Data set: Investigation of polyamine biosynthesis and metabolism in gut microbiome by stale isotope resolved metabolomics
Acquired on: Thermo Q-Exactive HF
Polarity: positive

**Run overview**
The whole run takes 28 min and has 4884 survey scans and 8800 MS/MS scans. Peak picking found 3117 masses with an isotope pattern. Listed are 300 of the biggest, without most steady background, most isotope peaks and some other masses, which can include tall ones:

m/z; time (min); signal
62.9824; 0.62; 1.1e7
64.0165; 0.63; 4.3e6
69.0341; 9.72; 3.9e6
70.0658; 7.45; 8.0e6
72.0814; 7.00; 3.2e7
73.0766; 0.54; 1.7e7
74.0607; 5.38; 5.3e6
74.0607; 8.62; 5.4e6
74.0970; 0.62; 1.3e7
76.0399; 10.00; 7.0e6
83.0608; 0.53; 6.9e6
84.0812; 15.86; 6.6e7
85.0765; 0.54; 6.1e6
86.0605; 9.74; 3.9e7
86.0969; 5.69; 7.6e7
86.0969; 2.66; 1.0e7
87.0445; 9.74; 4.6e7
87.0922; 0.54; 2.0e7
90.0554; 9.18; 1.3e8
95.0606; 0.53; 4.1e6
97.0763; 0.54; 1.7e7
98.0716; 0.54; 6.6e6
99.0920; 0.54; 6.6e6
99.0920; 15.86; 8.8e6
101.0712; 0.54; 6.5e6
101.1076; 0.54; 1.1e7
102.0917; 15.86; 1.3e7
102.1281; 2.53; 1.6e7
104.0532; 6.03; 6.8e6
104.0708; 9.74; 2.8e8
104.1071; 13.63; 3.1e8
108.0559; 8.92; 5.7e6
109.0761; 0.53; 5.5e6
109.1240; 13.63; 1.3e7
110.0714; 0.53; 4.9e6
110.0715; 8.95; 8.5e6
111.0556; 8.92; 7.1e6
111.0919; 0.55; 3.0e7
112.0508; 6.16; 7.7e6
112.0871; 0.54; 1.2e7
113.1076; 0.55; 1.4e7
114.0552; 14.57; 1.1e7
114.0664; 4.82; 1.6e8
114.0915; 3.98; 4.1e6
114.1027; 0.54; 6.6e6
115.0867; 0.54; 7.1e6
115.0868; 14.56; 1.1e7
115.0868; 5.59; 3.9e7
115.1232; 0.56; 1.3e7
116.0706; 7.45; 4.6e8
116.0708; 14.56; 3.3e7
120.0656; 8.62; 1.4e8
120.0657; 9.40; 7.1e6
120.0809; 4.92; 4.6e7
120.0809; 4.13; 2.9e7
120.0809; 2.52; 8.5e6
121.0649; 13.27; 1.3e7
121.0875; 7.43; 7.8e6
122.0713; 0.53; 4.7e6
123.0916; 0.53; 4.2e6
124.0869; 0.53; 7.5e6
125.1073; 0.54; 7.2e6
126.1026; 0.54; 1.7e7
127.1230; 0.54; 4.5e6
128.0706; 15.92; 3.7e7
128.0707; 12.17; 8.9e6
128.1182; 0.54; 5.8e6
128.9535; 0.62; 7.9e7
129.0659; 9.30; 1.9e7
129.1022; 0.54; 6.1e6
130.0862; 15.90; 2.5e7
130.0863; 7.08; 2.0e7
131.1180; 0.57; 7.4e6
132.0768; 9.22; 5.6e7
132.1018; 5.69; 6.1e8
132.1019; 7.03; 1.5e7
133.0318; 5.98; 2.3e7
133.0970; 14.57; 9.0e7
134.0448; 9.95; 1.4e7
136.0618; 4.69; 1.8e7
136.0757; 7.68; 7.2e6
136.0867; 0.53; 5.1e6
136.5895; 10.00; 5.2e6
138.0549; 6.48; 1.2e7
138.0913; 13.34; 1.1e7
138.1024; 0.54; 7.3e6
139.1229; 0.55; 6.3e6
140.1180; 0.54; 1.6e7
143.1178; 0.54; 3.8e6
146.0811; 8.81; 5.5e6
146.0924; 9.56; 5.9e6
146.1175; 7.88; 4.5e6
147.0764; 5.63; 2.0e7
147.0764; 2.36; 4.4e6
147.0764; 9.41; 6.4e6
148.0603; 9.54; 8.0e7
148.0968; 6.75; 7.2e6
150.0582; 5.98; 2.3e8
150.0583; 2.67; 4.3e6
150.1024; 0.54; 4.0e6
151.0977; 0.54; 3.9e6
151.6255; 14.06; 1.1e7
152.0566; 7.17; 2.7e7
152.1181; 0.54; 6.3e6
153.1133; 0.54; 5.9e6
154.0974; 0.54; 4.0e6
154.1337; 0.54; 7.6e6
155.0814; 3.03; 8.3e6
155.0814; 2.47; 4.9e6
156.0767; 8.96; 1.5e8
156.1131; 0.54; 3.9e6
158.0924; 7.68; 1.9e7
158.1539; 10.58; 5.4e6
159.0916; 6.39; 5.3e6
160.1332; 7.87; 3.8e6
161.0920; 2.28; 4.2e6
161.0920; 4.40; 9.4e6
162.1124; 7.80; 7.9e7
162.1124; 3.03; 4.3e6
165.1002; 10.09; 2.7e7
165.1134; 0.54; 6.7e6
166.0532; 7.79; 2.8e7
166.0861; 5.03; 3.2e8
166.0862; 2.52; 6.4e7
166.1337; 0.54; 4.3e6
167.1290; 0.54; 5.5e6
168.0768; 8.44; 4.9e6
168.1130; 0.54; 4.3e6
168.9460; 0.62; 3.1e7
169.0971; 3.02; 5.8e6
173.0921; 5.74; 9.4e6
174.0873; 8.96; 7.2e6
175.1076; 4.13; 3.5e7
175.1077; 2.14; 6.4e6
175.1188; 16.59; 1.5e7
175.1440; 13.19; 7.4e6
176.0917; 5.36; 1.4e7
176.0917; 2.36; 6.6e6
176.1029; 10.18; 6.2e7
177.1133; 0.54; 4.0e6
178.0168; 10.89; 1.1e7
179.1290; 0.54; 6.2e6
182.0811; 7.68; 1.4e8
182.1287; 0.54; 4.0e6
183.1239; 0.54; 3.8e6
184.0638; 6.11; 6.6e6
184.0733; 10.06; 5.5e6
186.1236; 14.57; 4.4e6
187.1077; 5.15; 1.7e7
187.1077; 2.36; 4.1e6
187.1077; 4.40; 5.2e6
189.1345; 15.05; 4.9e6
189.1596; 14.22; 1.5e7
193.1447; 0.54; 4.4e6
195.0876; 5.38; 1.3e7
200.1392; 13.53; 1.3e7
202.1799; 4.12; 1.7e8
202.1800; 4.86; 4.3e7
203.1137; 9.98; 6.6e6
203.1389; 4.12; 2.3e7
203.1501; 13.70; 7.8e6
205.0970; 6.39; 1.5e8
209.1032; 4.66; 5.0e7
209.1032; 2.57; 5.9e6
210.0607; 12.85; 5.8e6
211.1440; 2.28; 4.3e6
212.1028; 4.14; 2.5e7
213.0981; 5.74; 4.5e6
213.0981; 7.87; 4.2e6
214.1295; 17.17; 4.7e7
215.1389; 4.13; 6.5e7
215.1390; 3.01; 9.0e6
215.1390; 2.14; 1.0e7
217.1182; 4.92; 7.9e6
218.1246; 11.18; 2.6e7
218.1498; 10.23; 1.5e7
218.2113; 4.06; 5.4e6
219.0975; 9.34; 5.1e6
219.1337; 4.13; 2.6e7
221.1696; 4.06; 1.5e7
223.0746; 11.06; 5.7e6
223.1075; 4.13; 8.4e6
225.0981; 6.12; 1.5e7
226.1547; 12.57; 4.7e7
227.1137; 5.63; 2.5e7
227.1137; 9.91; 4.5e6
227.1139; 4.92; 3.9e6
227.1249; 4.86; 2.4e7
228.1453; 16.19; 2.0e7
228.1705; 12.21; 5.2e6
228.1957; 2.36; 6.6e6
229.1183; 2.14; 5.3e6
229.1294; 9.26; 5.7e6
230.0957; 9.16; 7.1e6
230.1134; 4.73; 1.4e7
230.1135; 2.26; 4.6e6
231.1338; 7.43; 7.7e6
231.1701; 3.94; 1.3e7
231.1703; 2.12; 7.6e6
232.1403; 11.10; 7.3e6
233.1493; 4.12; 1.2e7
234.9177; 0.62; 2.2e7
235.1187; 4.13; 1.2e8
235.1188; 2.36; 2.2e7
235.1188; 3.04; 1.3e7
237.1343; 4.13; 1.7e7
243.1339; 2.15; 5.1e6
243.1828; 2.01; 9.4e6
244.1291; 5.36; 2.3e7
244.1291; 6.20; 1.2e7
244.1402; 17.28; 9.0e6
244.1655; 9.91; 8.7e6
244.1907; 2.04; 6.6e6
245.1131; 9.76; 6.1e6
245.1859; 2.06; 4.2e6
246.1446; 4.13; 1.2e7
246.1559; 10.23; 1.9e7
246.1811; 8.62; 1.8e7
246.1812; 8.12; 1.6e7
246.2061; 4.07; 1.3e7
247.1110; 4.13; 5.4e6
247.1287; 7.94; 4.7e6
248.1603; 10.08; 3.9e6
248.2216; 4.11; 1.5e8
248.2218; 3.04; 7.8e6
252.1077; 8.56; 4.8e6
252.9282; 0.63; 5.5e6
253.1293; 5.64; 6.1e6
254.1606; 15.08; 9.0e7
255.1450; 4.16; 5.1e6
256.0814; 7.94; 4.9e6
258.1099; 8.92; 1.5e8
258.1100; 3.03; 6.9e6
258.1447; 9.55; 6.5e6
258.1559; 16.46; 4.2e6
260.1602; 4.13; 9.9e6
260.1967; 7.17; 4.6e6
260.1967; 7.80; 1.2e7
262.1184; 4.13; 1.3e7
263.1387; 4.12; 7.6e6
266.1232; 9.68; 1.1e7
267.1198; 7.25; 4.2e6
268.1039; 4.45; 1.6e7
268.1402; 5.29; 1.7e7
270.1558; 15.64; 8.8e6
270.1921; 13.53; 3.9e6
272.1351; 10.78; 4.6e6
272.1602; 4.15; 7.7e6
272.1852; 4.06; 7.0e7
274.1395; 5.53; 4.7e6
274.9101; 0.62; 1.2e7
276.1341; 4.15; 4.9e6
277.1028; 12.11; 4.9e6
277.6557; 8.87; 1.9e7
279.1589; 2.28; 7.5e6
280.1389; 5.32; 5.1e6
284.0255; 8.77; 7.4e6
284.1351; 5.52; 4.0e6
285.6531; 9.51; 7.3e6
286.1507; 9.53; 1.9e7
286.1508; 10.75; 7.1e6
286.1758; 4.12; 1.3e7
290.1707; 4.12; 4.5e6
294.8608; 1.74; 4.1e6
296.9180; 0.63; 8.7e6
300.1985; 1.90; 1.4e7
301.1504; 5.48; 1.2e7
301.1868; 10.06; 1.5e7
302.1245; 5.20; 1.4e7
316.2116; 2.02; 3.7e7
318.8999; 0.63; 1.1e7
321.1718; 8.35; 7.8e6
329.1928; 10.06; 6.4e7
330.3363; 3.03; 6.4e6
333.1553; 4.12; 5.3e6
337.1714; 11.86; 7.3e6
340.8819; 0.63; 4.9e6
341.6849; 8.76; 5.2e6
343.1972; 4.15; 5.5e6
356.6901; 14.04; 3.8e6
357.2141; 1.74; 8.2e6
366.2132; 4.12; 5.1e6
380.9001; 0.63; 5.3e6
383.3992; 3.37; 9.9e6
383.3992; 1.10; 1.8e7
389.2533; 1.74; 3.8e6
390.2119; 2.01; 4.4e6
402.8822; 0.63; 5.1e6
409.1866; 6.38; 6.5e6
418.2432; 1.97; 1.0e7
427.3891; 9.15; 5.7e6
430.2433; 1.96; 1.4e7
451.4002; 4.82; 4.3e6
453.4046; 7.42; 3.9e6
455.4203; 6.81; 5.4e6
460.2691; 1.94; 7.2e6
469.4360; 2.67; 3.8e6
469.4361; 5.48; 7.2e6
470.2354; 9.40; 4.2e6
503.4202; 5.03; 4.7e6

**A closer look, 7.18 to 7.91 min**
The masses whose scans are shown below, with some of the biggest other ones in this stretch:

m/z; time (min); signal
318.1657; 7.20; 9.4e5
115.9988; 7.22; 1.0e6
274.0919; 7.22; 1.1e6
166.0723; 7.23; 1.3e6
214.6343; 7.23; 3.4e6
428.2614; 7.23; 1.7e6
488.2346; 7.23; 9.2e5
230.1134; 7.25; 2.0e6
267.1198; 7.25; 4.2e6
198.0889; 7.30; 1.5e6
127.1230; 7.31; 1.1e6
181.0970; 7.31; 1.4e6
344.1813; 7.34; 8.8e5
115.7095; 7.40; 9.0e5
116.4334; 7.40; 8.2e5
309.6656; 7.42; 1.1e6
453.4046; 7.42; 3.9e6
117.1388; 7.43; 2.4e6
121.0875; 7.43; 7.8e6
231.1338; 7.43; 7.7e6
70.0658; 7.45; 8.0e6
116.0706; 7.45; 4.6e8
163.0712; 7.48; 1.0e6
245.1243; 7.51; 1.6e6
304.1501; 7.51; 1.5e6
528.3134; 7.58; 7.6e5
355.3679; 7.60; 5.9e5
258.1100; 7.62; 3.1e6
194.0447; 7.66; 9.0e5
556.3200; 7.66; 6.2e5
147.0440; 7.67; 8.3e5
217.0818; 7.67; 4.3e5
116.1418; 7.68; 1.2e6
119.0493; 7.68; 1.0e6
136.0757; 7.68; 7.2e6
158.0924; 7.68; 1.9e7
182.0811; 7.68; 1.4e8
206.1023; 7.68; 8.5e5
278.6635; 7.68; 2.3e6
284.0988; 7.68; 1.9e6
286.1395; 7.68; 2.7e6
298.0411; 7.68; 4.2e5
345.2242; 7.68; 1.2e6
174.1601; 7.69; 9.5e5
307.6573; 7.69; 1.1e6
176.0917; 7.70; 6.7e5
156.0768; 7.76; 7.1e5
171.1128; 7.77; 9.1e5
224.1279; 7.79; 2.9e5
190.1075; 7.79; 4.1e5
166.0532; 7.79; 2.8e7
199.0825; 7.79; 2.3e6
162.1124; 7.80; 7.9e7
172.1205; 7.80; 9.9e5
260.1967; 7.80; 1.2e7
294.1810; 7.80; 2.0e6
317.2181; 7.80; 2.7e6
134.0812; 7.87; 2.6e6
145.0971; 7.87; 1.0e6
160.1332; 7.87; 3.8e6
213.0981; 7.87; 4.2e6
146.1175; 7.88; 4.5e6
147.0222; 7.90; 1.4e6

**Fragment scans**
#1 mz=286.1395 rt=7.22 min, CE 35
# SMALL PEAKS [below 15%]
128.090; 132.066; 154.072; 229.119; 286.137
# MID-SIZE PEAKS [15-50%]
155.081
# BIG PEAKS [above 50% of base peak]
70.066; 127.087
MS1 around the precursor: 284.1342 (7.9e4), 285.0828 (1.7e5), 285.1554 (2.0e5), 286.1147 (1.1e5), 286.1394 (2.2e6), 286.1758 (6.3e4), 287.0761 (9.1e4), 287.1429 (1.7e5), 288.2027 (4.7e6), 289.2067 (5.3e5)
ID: Composition C12H20N3O5+; not identified further. (p = 1.00).
Annotated peaks: 70.066 = C4H8N+ | 127.087 = C6H11N2O+ | 132.066 = C5H10NO3+ | 154.072 = C4H12NO5+ | 155.081 = C7H11N2O2+ | 229.119 = C10H17N2O4+ | 286.137 = C12H20N3O5+ precursor

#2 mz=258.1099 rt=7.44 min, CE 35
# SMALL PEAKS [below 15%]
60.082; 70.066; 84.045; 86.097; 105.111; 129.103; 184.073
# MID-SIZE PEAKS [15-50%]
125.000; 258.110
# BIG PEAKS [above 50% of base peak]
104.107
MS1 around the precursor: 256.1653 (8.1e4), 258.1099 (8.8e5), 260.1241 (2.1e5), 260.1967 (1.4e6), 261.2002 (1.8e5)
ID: Putatively Glycero-3-phosphocholine (C8H20NO6P, [M+H]+): C[N+](C)(C)CCOP(=O)([O-])OCC(O)CO.
Annotated peaks: 60.082 = C3H10N+ | 86.097 = C5H12N+ | 104.107 = C5H14NO+ | 125.000 = C2H6O4P+ | 184.073 = C5H15NO4P+ | 258.110 = C8H21NO6P+ precursor

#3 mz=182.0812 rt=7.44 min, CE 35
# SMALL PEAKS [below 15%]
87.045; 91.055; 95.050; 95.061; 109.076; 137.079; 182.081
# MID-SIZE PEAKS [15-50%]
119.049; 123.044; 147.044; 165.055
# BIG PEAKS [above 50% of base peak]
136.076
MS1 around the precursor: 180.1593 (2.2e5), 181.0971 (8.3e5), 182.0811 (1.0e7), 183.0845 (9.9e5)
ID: Neutral formula C9H11NO3 ([M+H]+); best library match Tyrosine, SMILES NC(Cc1ccc(O)cc1)C(=O)O.
Annotated peaks: 91.055 = C7H7+ | 95.050 = C6H7O+ | 119.049 = C8H7O+ | 123.044 = C7H7O2+ | 136.076 = C8H10NO+ | 147.044 = C9H7O2+ | 165.055 = C9H9O3+ | 182.081 = C9H12NO3+ precursor

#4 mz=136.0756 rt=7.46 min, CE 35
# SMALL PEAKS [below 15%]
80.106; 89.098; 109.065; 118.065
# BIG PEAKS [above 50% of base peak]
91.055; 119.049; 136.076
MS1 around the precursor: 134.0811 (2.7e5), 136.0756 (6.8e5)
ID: Comes out with scan 3, which has this ion among its fragments, so it may be a piece formed before the scan. Going by this scan only: Composition C8H10NO+; not identified further. Possibly formed in the source. (p = 1.00).
Annotated peaks: 91.055 = C7H7+ | 118.065 = C8H8N+ | 119.049 = C8H7O+ | 136.076 = C8H10NO+ precursor

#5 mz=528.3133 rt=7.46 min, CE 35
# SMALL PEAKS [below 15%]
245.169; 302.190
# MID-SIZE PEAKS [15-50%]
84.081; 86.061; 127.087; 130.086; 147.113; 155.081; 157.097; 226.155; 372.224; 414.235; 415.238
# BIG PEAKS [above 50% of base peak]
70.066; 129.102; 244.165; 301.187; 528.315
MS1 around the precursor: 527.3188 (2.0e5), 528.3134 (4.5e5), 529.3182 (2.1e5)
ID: Ion C23H42N7O7+, likely [M+H]+ of C23H41N7O7; structure open. (p = 0.92). Likely class: Polypeptides.
Annotated peaks: 70.066 = C4H8N+ | 84.081 = C5H10N+ | 86.061 = C4H8NO+ | 127.087 = C6H11N2O+ | 129.102 = C6H13N2O+ | 130.086 = C6H12NO2+ | 147.113 = C6H15N2O2+ | 155.081 = C7H11N2O2+ | 157.097 = C7H13N2O2+ | 226.155 = C11H20N3O2+ | 244.165 = C11H22N3O3+ | 301.187 = C11H23N7O3+• | 414.235 = C18H32N5O6+ | 528.315 = C23H42N7O7+ precursor

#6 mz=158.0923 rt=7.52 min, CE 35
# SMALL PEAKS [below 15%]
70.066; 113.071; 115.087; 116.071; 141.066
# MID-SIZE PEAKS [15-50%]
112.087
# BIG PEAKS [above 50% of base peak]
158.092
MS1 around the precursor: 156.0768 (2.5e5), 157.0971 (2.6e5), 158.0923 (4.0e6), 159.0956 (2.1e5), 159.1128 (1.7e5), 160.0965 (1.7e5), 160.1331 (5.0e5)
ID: Composition C6H12N3O2+; not identified further. (p = 1.00).
Annotated peaks: 70.066 = C4H8N+ | 112.087 = C5H10N3+ | 115.087 = C5H11N2O+ | 116.071 = C5H10NO2+ | 141.066 = C6H9N2O2+ | 158.092 = C6H12N3O2+ precursor

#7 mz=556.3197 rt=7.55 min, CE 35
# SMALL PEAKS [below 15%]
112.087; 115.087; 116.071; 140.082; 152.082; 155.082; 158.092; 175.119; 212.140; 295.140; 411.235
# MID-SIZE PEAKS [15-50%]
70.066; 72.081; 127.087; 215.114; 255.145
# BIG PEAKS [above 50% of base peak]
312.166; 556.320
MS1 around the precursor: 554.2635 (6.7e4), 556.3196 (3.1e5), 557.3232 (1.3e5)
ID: Ion C23H42N9O7+, likely [M+H]+ of C23H41N9O7; structure open. (p = 0.97). Likely class: Polypeptides.
Annotated peaks: 70.066 = C4H8N+ | 72.081 = C4H10N+ | 112.087 = C5H10N3+ | 115.087 = C5H11N2O+ | 116.071 = C5H10NO2+ | 127.087 = C6H11N2O+ | 140.082 = C6H10N3O+ | 152.082 = C7H10N3O+ | 155.082 = C7H11N2O2+ | 158.092 = C6H12N3O2+ | 175.119 = C6H15N4O2+ | 212.140 = C10H18N3O2+ | 215.114 = C8H15N4O3+ | 295.140 = C13H19N4O4+ | 312.166 = C11H20N8O3+• | 411.235 = C18H31N6O5+ | 556.320 = C23H42N9O7+ precursor

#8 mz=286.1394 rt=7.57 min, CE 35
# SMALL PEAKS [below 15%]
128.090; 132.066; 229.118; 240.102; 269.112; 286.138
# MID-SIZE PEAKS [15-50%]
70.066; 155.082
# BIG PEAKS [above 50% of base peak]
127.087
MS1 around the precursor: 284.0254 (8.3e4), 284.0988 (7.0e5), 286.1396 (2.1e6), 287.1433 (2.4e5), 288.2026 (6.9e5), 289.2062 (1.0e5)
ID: [M+H]+ of C12H19N3O5; a weak lead is Glycyl-prolyl-hydroxyproline, NCC(=O)N1CCCC1C(=O)N1CC(O)CC1C(=O)O or something close to it. (p = 0.70).
Annotated peaks: 70.066 = C4H8N+ | 127.087 = C6H11N2O+ | 132.066 = C5H10NO3+ | 155.082 = C7H11N2O2+ | 229.118 = C10H17N2O4+ | 286.138 = C12H20N3O5+ precursor

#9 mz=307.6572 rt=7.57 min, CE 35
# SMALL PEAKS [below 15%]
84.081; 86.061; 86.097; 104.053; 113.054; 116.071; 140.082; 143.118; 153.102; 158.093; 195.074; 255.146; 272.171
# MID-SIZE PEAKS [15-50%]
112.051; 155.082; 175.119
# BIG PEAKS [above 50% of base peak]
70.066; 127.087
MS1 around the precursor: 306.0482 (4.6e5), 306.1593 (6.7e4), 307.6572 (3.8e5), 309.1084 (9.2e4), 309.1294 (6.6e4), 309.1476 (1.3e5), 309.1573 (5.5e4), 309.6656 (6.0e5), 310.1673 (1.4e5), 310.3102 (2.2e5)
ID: By mass alone: 86.097 C5H12N+, 86.061 C4H8NO+, 84.081 C5H10N+.

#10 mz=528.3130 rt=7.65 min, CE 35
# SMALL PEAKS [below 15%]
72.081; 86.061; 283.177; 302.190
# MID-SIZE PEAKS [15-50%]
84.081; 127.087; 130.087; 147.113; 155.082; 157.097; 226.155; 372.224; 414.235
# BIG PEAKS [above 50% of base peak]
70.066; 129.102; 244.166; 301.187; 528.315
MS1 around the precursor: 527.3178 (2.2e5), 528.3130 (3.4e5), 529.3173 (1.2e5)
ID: Ion C23H42N7O7+, likely [M+H]+ of C23H41N7O7; structure open. (p = 0.92).
Annotated peaks: 70.066 = C4H8N+ | 72.081 = C4H10N+ | 84.081 = C5H10N+ | 86.061 = C4H8NO+ | 127.087 = C6H11N2O+ | 129.102 = C6H13N2O+ | 130.087 = C6H12NO2+ | 147.113 = C6H15N2O2+ | 155.082 = C7H11N2O2+ | 157.097 = C7H13N2O2+ | 226.155 = C11H20N3O2+ | 244.166 = C11H22N3O3+ | 301.187 = C13H25N4O4+ | 372.224 = C16H30N5O5+ | 414.235 = C18H32N5O6+ | 528.315 = C23H42N7O7+ precursor

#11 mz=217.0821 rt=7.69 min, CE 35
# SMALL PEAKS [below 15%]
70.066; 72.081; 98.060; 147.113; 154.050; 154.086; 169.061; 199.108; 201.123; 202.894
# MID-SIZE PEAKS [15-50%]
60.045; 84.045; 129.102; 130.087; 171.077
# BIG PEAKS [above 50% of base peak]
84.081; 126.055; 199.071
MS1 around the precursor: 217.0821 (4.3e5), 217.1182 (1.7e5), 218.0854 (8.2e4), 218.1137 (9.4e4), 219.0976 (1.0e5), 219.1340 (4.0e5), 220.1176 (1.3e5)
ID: Composition C8H13N2O5+; not identified further. (p = 0.99).
Annotated peaks: 60.045 = C2H6NO+ | 70.066 = C4H8N+ | 72.081 = C4H10N+ | 84.045 = C4H6NO+ | 84.081 = C5H10N+ | 98.060 = C5H8NO+ | 126.055 = C6H8NO2+ | 129.102 = C6H13N2O+ | 130.087 = C6H12NO2+ | 154.050 = C7H8NO3+ | 169.061 = C7H9N2O3+ | 171.077 = C7H11N2O3+ | 199.071 = C8H11N2O4+

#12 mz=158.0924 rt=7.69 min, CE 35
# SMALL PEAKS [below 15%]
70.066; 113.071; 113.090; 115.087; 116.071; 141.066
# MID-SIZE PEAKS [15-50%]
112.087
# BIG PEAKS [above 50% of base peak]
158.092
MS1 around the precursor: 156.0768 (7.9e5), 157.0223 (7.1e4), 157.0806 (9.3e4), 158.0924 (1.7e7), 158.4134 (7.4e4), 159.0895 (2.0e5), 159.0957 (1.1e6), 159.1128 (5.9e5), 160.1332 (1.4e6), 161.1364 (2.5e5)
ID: Composition C6H12N3O2+; not identified further. Possibly formed in the source. (p = 1.00).
Annotated peaks: 70.066 = C4H8N+ | 112.087 = C5H10N3+ | 113.071 = C5H9N2O+ | 115.087 = C5H11N2O+ | 116.071 = C5H10NO2+ | 141.066 = C6H9N2O2+ | 158.092 = C6H12N3O2+ precursor

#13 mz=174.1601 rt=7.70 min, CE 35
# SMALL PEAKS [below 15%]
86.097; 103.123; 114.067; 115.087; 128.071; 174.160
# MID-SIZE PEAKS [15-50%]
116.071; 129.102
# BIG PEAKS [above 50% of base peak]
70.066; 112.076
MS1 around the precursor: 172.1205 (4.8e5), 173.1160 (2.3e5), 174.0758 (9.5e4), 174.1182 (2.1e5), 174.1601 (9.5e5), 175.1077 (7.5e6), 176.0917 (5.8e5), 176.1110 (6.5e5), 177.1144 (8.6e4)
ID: Best ion formula, uncertain: C8H20N3O+. The call may need more than this one scan. Some main peaks are unassigned, so the spectrum may be mixed.

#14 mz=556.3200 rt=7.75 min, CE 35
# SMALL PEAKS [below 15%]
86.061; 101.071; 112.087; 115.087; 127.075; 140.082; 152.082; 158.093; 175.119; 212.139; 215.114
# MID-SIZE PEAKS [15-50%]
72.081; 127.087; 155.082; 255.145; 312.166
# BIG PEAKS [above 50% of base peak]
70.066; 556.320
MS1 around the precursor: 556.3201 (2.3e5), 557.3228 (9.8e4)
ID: Ion C23H42N9O7+, likely [M+H]+ of C23H41N9O7; structure open. (p = 0.97).
Annotated peaks: 70.066 = C4H8N+ | 72.081 = C4H10N+ | 86.061 = C4H8NO+ | 101.071 = C4H9N2O+ | 112.087 = C5H10N3+ | 115.087 = C5H11N2O+ | 127.075 = C7H11O2+ | 127.087 = C6H11N2O+ | 140.082 = C6H10N3O+ | 152.082 = C7H10N3O+ | 155.082 = C7H11N2O2+ | 158.093 = C6H12N3O2+ | 175.119 = C6H15N4O2+ | 212.139 = C10H18N3O2+ | 215.114 = C8H15N4O3+ | 556.320 = C23H42N9O7+ precursor

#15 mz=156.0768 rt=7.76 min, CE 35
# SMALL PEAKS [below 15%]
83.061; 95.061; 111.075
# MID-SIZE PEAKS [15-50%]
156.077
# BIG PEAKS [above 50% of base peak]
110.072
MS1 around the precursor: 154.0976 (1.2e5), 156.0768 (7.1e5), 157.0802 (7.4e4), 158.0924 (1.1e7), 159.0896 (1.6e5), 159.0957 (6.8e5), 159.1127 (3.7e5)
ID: Composition C6H10N3O2+; not identified further. Possibly formed in the source. (p = 1.00).
Annotated peaks: 95.061 = C5H7N2+ | 110.072 = C5H8N3+ | 156.077 = C6H10N3O2+ precursor

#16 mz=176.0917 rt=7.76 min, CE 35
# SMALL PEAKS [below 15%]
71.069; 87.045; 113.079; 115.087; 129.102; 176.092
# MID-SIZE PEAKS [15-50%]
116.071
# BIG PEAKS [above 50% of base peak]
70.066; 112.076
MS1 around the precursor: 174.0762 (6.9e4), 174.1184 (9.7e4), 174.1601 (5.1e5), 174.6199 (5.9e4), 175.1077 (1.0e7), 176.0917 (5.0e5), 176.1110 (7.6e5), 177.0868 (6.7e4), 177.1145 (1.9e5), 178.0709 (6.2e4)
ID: Ion C7H14NO4+, likely [M+H]+ of C7H13NO4; structure open. (p = 0.97).
Annotated peaks: 70.066 = C4H8N+ | 112.076 = C6H10NO+ | 116.071 = C5H10NO2+ | 176.092 = C7H14NO4+ precursor

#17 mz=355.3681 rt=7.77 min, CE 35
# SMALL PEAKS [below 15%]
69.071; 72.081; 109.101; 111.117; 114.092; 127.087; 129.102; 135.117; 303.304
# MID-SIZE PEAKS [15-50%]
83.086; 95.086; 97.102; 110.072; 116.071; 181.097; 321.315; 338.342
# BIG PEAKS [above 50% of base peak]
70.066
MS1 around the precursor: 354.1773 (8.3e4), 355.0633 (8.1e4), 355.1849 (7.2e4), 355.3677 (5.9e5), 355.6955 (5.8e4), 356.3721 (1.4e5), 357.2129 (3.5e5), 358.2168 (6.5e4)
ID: Best ion formula, uncertain: C22H47N2O+. (p = 0.78).
Annotated peaks: 69.071 = C5H9+ | 70.066 = C4H8N+ | 72.081 = C4H10N+ | 83.086 = C6H11+ | 95.086 = C7H11+ | 97.102 = C7H13+ | 109.101 = C8H13+ | 111.117 = C8H15+ | 114.092 = C6H12NO+ | 129.102 = C6H13N2O+ | 135.117 = C10H15+ | 338.342 = C22H44NO+

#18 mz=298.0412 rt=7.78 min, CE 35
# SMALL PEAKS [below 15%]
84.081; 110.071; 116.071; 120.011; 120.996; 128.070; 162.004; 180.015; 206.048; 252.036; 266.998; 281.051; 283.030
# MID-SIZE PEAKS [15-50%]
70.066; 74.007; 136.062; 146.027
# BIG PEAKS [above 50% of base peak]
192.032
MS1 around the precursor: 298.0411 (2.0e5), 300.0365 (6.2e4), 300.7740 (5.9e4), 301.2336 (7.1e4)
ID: Neutral losses: CH2O2 to 252.036. By mass alone: 136.062 C5H6N5+, 84.081 C5H10N+, 70.066 C4H8N+. Possible markers: 136.062 (protonated adenine), 70.066 (proline immonium).

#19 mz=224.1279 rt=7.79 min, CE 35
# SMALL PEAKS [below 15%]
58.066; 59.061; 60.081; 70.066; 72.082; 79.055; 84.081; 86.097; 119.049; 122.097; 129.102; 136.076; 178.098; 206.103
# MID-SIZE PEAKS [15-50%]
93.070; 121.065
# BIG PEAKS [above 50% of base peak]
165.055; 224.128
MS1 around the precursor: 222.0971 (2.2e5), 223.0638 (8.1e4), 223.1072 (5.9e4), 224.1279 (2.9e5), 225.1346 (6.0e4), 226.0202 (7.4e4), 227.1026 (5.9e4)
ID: Composition C12H18NO3+; not identified further. (p = 1.00).
Annotated peaks: 58.066 = C3H8N+ | 60.081 = C3H10N+ | 70.066 = C4H8N+ | 72.082 = C4H10N+ | 79.055 = C6H7+ | 84.081 = C5H10N+ | 86.097 = C5H12N+ | 93.070 = C7H9+ | 119.049 = C8H7O+ | 121.065 = C8H9O+ | 122.097 = C8H12N+ | 136.076 = C8H10NO+ | 165.055 = C9H9O3+ | 224.128 = C12H18NO3+ precursor

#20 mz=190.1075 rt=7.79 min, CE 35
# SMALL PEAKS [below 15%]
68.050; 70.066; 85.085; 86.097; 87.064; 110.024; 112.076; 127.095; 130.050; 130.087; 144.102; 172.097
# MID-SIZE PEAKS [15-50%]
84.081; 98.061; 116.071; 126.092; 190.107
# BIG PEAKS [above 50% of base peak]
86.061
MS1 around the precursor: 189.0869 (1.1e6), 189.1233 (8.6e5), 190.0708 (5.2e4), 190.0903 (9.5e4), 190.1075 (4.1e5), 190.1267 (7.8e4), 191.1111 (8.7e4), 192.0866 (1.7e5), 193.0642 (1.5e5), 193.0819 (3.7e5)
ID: Composition C8H16NO4+; not identified further. (p = 1.00).
Annotated peaks: 68.050 = C4H6N+ | 70.066 = C4H8N+ | 84.081 = C5H10N+ | 86.061 = C4H8NO+ | 98.061 = C5H8NO+ | 112.076 = C6H10NO+ | 116.071 = C5H10NO2+ | 126.092 = C7H12NO+ | 130.087 = C6H12NO2+ | 190.107 = C8H16NO4+ precursor

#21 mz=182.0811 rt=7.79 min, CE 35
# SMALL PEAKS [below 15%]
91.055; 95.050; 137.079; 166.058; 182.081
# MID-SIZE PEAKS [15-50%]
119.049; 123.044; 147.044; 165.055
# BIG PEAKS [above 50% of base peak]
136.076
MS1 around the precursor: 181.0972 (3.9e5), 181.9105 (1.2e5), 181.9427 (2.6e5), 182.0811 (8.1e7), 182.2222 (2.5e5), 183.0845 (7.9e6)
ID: C9H11NO3, seen as [M+H]+. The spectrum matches Tyrosine, NC(Cc1ccc(O)cc1)C(=O)O (MSI level 2).
Annotated peaks: 91.055 = C7H7+ | 95.050 = C6H7O+ | 119.049 = C8H7O+ | 123.044 = C7H7O2+ | 136.076 = C8H10NO+ | 147.044 = C9H7O2+ | 165.055 = C9H9O3+ | 182.081 = C9H12NO3+ precursor

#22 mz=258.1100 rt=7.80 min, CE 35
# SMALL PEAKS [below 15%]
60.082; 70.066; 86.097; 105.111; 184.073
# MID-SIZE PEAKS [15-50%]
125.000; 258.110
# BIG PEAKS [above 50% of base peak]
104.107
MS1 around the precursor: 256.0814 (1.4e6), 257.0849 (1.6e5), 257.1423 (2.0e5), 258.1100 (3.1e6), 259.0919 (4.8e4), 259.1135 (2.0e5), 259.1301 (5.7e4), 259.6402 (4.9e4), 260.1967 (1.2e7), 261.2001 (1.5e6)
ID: Putatively Glycero-3-phosphocholine (C8H20NO6P, [M+H]+): C[N+](C)(C)CCOP(=O)([O-])OCC(O)CO.
Annotated peaks: 60.082 = C3H10N+ | 86.097 = C5H12N+ | 104.107 = C5H14NO+ | 125.000 = C2H6O4P+ | 184.073 = C5H15NO4P+ | 258.110 = C8H21NO6P+ precursor

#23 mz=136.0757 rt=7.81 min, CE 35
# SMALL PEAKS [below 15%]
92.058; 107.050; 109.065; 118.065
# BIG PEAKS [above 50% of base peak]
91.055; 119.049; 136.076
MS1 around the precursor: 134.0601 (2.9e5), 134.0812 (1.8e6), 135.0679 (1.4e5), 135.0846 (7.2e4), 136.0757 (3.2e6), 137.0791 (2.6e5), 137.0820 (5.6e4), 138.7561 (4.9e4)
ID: This mass peaks at the same time as that of scan 3, which has this ion among its fragments, so it may be a piece broken off in the ion source. Going by this scan only: Composition C8H10NO+; not identified further. Possibly formed in the source. (p = 1.00).
Annotated peaks: 91.055 = C7H7+ | 118.065 = C8H8N+ | 119.049 = C8H7O+ | 136.076 = C8H10NO+ precursor

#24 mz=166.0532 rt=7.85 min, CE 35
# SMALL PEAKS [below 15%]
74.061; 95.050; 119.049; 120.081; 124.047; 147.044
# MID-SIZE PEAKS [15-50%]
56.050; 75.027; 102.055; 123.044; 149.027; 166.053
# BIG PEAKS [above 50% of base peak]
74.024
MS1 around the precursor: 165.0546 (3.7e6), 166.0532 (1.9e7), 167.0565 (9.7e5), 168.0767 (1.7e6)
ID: [M+H]+, C5H11NO3S, C[S+]([O-])CCC(N)C(=O)O, Methionine sulfoxide [level 2].
Annotated peaks: 56.050 = C3H6N+ | 74.024 = C2H4NO2+ | 74.061 = C3H8NO+ | 102.055 = C4H8NO2+ (*CCC(N)C(=O)O) | 149.027 = C5H9O3S+ | 166.053 = C5H12NO3S+ precursor

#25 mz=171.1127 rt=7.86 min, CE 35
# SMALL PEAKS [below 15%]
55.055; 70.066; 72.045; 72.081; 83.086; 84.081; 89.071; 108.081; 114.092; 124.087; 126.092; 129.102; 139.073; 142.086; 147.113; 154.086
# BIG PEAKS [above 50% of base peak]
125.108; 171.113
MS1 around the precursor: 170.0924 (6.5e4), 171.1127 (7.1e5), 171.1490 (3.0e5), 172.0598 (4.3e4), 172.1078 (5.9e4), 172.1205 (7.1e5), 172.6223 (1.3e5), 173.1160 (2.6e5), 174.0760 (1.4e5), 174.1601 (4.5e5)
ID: Ion C8H15N2O2+, likely [M+H]+ of C8H14N2O2; structure open. (p = 0.81).
Annotated peaks: 70.066 = C4H8N+ | 72.045 = C3H6NO+ | 72.081 = C4H10N+ | 84.081 = C5H10N+ | 89.071 = C3H9N2O+ | 125.108 = C7H13N2+ | 126.092 = C7H12NO+ | 129.102 = C6H13N2O+ | 142.086 = C7H12NO2+ | 154.086 = C8H12NO2+ | 171.113 = C8H15N2O2+ precursor

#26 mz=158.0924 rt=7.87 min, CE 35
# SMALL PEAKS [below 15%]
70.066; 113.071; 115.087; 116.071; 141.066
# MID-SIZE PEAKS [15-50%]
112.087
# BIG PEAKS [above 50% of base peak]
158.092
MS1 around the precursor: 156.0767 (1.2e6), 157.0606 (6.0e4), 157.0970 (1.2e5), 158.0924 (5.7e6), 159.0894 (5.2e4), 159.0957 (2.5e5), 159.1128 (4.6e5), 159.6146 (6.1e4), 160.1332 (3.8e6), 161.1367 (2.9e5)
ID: Ion C6H12N3O2+, likely [M+H]+ of C6H11N3O2; structure open. (p = 0.97).
Chance of each structure for C6H11N3O2 [M+H]+: 2-amino-5-(cyanoamino)pentanoic acid, N#CNCCCC(N)C(=O)O: 26% | NC1=NCCCC(C(=O)O)N1: 23% | 2-amino-2-(propyliminomethylimino)acetic acid, CCCN=CN=C(N)C(=O)O: 4% | other: 47%
Annotated peaks: 70.066 = C4H8N+ | 112.087 = C5H10N3+ | 113.071 = C5H9N2O+ | 115.087 = C5H11N2O+ | 141.066 = C6H9N2O2+ | 158.092 = C6H12N3O2+ precursor

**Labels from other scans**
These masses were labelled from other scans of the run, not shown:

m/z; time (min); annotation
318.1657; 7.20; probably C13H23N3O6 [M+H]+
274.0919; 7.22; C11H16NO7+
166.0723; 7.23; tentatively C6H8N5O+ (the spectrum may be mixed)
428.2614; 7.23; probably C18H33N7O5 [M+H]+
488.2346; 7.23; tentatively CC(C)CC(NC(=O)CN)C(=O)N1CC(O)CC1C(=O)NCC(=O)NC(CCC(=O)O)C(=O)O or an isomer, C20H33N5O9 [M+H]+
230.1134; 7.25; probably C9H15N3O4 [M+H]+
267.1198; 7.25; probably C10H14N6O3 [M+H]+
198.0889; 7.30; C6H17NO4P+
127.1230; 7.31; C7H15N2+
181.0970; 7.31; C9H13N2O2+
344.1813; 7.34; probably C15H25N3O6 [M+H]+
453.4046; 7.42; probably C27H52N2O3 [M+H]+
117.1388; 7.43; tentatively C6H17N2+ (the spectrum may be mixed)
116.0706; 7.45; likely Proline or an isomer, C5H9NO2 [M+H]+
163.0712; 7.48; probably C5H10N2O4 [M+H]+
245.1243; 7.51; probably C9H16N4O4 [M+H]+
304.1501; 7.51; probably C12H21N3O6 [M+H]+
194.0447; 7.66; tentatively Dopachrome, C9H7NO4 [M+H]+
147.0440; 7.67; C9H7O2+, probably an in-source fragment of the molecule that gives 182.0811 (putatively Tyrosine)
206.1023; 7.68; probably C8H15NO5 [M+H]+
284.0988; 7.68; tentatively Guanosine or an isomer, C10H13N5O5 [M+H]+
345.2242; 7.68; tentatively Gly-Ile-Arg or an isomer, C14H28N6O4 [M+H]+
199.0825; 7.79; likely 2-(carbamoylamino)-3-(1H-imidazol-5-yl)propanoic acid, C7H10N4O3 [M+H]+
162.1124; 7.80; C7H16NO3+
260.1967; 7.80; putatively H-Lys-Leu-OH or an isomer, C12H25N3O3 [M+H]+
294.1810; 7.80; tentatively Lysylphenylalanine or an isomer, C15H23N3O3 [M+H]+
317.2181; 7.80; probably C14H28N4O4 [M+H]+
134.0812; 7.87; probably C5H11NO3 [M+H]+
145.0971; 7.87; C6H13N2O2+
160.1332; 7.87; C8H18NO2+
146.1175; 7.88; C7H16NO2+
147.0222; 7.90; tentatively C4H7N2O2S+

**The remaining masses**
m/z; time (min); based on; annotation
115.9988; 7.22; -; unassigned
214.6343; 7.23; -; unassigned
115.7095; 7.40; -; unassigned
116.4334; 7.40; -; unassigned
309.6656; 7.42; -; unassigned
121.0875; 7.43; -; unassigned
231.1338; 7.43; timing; probably [2M+H]+ of the molecule that gives 116.0706 (likely Proline or an isomer)
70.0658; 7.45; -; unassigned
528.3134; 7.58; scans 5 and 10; probably C23H41N7O7 [M+H]+
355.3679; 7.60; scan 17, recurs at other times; tentatively C22H47N2O+ (perhaps background, or a peak's tail)
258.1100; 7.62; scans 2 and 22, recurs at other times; putatively Glycero-3-phosphocholine, C8H20NO6P [M+H]+ (perhaps background, or a peak's tail)
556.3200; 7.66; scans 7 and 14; probably C23H41N9O7 [M+H]+
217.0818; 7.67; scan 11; C8H13N2O5+
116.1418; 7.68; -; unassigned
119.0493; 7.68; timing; probably an in-source fragment of the molecule that gives 182.0811 (putatively Tyrosine)
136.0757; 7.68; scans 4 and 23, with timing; C8H10NO+, probably an in-source fragment of the molecule that gives 182.0811 (putatively Tyrosine)
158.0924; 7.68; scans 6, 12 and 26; probably C6H11N3O2 [M+H]+
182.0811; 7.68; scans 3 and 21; putatively Tyrosine, C9H11NO3 [M+H]+
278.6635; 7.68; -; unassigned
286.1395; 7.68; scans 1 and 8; tentatively Glycyl-prolyl-hydroxyproline or an isomer, C12H19N3O5 [M+H]+
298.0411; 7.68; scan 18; unassigned
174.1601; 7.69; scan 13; tentatively C8H20N3O+ (the spectrum may be mixed)
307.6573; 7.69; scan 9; unassigned
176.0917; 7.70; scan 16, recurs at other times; probably C7H13NO4 [M+H]+ (perhaps background, or a peak's tail)
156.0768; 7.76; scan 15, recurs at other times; C6H10N3O2+ (perhaps background, or a peak's tail)
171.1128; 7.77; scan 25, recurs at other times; probably C8H14N2O2 [M+H]+ (perhaps background, or a peak's tail)
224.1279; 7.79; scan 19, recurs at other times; C12H18NO3+ (perhaps background, or a peak's tail)
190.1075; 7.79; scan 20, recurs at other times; C8H16NO4+ (perhaps background, or a peak's tail)
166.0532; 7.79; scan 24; putatively Methionine sulfoxide, C5H11NO3S [M+H]+
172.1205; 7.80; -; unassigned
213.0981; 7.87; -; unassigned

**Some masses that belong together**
- At 7.45 min, 2 masses probably come from one molecule, likely Proline or an isomer (C5H9NO2): 116.0706 [M+H]+ and 231.1338 [2M+H]+.
- At 7.68 min, 4 masses probably come from one molecule, putatively Tyrosine (C9H11NO3): 182.0811 [M+H]+, 119.0493 fragment, 136.0757 fragment and 147.0440 fragment.